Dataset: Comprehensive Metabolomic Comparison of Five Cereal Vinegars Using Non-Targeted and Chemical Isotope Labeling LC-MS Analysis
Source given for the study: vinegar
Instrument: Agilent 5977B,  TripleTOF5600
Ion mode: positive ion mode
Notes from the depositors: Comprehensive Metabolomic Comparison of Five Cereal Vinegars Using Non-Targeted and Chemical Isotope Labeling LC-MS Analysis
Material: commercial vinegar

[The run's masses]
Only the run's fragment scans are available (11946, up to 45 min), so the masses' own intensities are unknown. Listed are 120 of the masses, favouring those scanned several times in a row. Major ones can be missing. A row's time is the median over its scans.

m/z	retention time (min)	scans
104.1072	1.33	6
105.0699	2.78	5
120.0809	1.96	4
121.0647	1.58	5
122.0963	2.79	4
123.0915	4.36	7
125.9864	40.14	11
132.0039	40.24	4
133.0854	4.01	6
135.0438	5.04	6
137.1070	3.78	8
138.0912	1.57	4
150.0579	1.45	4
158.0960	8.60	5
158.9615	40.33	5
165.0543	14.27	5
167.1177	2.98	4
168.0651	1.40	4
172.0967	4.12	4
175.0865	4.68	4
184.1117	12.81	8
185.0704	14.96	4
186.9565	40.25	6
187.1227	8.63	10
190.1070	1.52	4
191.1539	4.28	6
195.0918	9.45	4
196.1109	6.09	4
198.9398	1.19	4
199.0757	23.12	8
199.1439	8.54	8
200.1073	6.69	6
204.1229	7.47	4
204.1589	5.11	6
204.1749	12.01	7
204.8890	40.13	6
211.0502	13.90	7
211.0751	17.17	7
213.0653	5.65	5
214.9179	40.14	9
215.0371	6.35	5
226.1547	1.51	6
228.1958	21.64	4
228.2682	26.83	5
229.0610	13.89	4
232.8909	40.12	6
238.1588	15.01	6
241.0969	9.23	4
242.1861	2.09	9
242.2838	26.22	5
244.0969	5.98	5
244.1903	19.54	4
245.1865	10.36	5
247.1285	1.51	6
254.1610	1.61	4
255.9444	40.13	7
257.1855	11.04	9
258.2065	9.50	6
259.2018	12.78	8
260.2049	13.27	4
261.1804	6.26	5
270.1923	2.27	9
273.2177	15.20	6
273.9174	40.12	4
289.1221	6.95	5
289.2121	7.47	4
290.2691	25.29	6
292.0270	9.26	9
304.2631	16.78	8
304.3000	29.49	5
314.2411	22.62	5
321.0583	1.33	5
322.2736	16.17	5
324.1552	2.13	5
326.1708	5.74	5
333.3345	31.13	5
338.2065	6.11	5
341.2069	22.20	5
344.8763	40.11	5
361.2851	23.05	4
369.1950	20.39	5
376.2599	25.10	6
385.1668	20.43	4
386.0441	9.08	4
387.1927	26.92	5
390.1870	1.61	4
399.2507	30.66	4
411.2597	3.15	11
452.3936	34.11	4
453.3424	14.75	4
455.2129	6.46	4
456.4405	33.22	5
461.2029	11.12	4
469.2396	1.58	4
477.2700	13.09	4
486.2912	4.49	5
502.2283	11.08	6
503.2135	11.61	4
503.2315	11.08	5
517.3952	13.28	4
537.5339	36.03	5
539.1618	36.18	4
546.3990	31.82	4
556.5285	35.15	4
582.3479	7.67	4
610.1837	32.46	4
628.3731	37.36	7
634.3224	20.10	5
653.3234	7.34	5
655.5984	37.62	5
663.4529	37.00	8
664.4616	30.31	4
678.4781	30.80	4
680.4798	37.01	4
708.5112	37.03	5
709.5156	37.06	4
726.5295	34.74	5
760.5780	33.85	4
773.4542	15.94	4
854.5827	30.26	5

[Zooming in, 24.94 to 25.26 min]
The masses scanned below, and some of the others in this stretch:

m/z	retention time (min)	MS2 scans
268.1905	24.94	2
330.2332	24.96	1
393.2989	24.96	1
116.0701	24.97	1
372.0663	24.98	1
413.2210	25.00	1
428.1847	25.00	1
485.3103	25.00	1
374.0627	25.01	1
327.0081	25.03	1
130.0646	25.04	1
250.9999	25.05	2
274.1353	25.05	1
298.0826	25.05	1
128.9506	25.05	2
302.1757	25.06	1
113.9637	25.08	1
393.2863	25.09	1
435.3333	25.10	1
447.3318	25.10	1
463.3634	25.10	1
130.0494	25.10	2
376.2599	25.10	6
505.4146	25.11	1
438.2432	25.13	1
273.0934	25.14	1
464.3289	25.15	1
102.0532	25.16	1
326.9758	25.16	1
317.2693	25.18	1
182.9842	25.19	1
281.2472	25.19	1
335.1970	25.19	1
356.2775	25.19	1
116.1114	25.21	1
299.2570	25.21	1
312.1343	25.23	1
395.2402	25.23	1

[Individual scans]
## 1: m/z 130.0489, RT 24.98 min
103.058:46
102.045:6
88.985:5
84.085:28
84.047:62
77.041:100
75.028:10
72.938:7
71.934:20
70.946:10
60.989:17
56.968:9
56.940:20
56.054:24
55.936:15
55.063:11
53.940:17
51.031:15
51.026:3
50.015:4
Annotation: Ion formula C5H8NO3+; adduct and structure open.

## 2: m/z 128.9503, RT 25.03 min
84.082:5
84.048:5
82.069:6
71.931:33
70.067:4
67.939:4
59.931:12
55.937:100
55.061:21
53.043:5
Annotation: Likely inorganic or metal-containing ion. Confidence 0.80.

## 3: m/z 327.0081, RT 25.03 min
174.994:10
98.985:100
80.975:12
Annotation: Ion formula probably C9H19Cl3O4P+.

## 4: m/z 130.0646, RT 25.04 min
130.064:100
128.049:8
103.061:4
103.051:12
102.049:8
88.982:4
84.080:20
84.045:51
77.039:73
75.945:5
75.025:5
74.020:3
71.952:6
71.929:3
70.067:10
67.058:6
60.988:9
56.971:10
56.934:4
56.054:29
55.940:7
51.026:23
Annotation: Ion formula probably C9H8N+. This spectrum alone may not be enough to confirm it.

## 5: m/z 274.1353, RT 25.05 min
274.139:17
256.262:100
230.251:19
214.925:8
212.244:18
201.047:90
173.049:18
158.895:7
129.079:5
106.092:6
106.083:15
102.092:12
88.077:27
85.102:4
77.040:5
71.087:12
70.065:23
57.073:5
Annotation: Low-mass fragments fit 71.087 C5H11+, 70.065 C4H8N+. Often a marker: 70.065 (proline immonium); isomers are possible.

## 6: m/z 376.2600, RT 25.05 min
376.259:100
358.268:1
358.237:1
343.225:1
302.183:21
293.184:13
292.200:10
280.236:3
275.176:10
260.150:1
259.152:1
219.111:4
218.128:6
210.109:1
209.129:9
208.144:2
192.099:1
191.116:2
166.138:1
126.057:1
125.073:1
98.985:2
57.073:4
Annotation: Ion formula probably C21H34N3O3+. A better scan would help confirm this.

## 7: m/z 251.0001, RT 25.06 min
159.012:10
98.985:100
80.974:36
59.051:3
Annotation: Ion formula probably C6H14Cl2O4P+.

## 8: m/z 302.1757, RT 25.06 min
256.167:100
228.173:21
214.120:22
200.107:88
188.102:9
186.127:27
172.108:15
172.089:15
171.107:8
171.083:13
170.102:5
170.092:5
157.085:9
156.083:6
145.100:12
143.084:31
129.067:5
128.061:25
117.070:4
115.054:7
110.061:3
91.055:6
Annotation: Low-mass fragments fit 115.054 C9H7+, 91.055 C7H7+.

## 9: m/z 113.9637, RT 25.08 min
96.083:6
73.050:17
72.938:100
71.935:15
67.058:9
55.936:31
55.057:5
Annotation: Likely inorganic or metal-containing ion. Confidence 0.80.

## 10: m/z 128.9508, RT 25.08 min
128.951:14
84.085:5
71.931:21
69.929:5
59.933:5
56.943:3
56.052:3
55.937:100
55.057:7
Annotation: Likely inorganic or metal-containing ion. Confidence 0.80.

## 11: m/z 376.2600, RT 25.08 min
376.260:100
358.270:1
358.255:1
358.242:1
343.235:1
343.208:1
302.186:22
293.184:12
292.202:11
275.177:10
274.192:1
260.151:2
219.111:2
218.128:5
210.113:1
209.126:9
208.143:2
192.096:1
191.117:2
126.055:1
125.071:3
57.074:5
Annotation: [M+H]+ of C21H33N3O3; best candidate, uncertain: CC(C)(C)C(=O)Nc1cc(NC(=O)C(C)(C)C)cc(NC(=O)C(C)(C)C)c1. Confidence 0.69. Likely class: Benzene and substituted derivatives.
Assigned peaks: 125.071 C6H9N2O+; 126.055 C6H8NO2+; 191.117 C11H15N2O+; 210.113 C11H16NO3+; 218.128 C12H16N3O+; 274.192 C16H24N3O+; 275.177 C16H23N2O2+; 292.202 C16H26N3O2+ (C5H8O lost); 302.186 C17H24N3O2+ (C4H10O lost); 376.260 C21H34N3O3+ precursor
Ranked candidates for C21H33N3O3 [M+H]+: 0.69 CC(C)(C)C(=O)Nc1cc(NC(=O)C(C)(C)C)cc(NC(=O)C(C)(C)C)c1; 0.31 something else

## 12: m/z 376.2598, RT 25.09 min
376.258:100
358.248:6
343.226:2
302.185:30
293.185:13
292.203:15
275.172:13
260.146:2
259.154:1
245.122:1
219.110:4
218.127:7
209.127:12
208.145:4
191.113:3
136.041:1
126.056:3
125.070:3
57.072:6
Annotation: Ion formula C21H34N3O3+; adduct and structure open. A better scan would help confirm this.

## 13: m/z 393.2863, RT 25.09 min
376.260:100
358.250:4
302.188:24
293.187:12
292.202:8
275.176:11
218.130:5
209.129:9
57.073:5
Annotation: Comes out with scan 11, and together they fit one molecule, C21H33N3O3, as [M+H]+ there and [M+NH4]+ here. [M+NH4]+ of C21H33N3O3; best candidate, uncertain: CC(C)(C)C(=O)Nc1cc(NC(=O)C(C)(C)C)cc(NC(=O)C(C)(C)C)c1. Confidence 0.64. Likely class: Benzene and substituted derivatives.
Assigned peaks: 209.129 C11H17N2O2+; 218.130 C12H16N3O+; 275.176 C16H23N2O2+; 292.202 C16H26N3O2+; 293.187 C16H25N2O3+; 302.188 C19H26O3+•; 376.260 C21H34N3O3+ (NH3 lost)
Ranked candidates for C21H33N3O3 [M+NH4]+: 0.64 CC(C)(C)C(=O)Nc1cc(NC(=O)C(C)(C)C)cc(NC(=O)C(C)(C)C)c1; 0.05 N-[3,5-bis(2-methylbutanoylamino)phenyl]-2-methylbutanamide, CCC(C)C(=O)Nc1cc(NC(=O)C(C)CC)cc(NC(=O)C(C)CC)c1; 0.31 something else

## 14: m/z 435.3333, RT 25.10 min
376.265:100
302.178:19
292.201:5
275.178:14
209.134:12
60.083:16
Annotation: Tentative formulas, best first: C29H43N2O+, score 0.18.

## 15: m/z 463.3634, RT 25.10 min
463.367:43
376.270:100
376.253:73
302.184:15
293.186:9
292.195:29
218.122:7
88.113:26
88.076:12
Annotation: Low-mass fragments fit 88.113 C5H14N+, 88.076 C4H10NO+.

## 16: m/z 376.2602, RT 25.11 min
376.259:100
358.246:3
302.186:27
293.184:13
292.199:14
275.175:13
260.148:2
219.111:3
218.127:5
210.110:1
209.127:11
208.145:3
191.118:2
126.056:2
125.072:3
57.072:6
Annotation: [M+H]+ of C21H33N3O3; best candidate, uncertain: CC(C)(C)C(=O)Nc1cc(NC(=O)C(C)(C)C)cc(NC(=O)C(C)(C)C)c1. Confidence 0.69. Likely class: Benzene and substituted derivatives.
Assigned peaks: 125.072 C6H9N2O+; 126.056 C6H8NO2+; 191.118 C11H15N2O+; 208.145 C11H18N3O+; 209.127 C11H17N2O2+; 275.175 C16H23N2O2+; 302.186 C17H24N3O2+ (C4H10O lost); 376.259 C21H34N3O3+ precursor
Ranked candidates for C21H33N3O3 [M+H]+: 0.69 CC(C)(C)C(=O)Nc1cc(NC(=O)C(C)(C)C)cc(NC(=O)C(C)(C)C)c1; 0.31 something else

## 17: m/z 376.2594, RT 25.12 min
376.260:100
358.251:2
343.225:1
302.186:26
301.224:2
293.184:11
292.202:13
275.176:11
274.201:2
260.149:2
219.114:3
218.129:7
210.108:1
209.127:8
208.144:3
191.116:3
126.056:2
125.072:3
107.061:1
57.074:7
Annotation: [M+H]+ of C21H33N3O3; best candidate, uncertain: CC(C)(C)C(=O)Nc1cc(NC(=O)C(C)(C)C)cc(NC(=O)C(C)(C)C)c1. Confidence 0.68. Likely class: Benzene and substituted derivatives.
Assigned peaks: 107.061 C6H7N2+; 125.072 C6H9N2O+; 126.056 C6H8NO2+; 208.144 C11H18N3O+; 218.129 C12H16N3O+; 219.114 C12H15N2O2+; 275.176 C16H23N2O2+; 292.202 C16H26N3O2+ (C5H8O lost); 302.186 C17H24N3O2+ (C4H10O lost); 358.251 C21H32N3O2+ (H2O lost); 376.260 C21H34N3O3+ precursor
Ranked candidates for C21H33N3O3 [M+H]+: 0.68 CC(C)(C)C(=O)Nc1cc(NC(=O)C(C)(C)C)cc(NC(=O)C(C)(C)C)c1; 0.32 something else

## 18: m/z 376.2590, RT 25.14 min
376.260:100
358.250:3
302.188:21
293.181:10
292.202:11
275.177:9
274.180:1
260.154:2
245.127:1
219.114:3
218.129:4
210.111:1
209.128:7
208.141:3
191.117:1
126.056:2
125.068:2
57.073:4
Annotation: [M+H]+ of C21H33N3O3, probably CC(C)(C)C(=O)Nc1cc(NC(=O)C(C)(C)C)cc(NC(=O)C(C)(C)C)c1. Confidence 0.74.
Assigned peaks: 126.056 C6H8NO2+; 191.117 C11H15N2O+; 209.128 C11H17N2O2+; 218.129 C12H16N3O+; 219.114 C12H15N2O2+; 275.177 C16H23N2O2+ (*c1cc(NC(=O)C(C)(C)C)cc(NC(=O)C(C)(C)C)c1); 292.202 C16H26N3O2+ (*Nc1cc(NC(=O)C(C)(C)C)cc(NC(=O)C(C)(C)C)c1); 302.188 C17H24N3O2+ (C4H10O lost); 358.250 C21H32N3O2+ (H2O lost); 376.260 C21H34N3O3+ precursor
Ranked candidates for C21H33N3O3 [M+H]+: 0.74 CC(C)(C)C(=O)Nc1cc(NC(=O)C(C)(C)C)cc(NC(=O)C(C)(C)C)c1; 0.26 something else

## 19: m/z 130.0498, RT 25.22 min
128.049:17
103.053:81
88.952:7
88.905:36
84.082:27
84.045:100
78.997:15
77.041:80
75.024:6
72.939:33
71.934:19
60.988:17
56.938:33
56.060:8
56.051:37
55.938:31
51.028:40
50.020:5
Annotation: Ion formula C5H8NO3+; adduct and structure open.

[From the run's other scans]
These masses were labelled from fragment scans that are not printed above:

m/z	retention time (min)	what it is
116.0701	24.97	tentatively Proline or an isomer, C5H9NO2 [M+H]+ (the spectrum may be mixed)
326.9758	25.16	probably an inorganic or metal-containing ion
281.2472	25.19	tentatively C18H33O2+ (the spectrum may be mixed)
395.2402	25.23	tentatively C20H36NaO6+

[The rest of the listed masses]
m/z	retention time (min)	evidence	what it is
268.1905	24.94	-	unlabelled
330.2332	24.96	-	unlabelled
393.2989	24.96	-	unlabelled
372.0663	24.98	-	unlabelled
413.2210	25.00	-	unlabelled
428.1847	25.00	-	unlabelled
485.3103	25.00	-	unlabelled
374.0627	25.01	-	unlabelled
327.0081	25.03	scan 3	tentatively C9H19Cl3O4P+
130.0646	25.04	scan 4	tentatively C9H8N+
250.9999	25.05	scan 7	tentatively C6H14Cl2O4P+
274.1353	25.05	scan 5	unlabelled
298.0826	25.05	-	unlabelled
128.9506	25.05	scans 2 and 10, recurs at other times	probably an inorganic or metal-containing ion (perhaps background, or a peak's tail)
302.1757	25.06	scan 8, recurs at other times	unlabelled (perhaps background, or a peak's tail)
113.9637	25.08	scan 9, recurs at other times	probably an inorganic or metal-containing ion (perhaps background, or a peak's tail)
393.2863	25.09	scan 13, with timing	probably [M+NH4]+ of the molecule that gives 376.2599 (C21H33N3O3), usually a lab contaminant
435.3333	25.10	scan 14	unlabelled
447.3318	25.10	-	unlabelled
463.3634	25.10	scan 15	unlabelled
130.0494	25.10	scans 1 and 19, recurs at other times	probably C5H8NO3+ (perhaps background, or a peak's tail)
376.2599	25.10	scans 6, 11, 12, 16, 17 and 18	likely CC(C)(C)C(=O)Nc1cc(NC(=O)C(C)(C)C)cc(NC(=O)C(C)(C)C)c1, C21H33N3O3 [M+H]+, usually a lab contaminant
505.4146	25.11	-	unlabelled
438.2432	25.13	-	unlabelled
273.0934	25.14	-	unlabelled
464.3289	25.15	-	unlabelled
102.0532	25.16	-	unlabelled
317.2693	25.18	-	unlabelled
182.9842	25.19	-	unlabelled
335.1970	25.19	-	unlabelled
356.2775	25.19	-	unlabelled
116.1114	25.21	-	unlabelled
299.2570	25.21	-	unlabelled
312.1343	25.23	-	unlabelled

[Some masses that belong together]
- At 25.10 min, 2 masses probably come from one molecule, likely CC(C)(C)C(=O)Nc1cc(NC(=O)C(C)(C)C)cc(NC(=O)C(C)(C)C)c1 (C21H33N3O3), usually a lab contaminant: 376.2599 [M+H]+ and 393.2863 [M+NH4]+.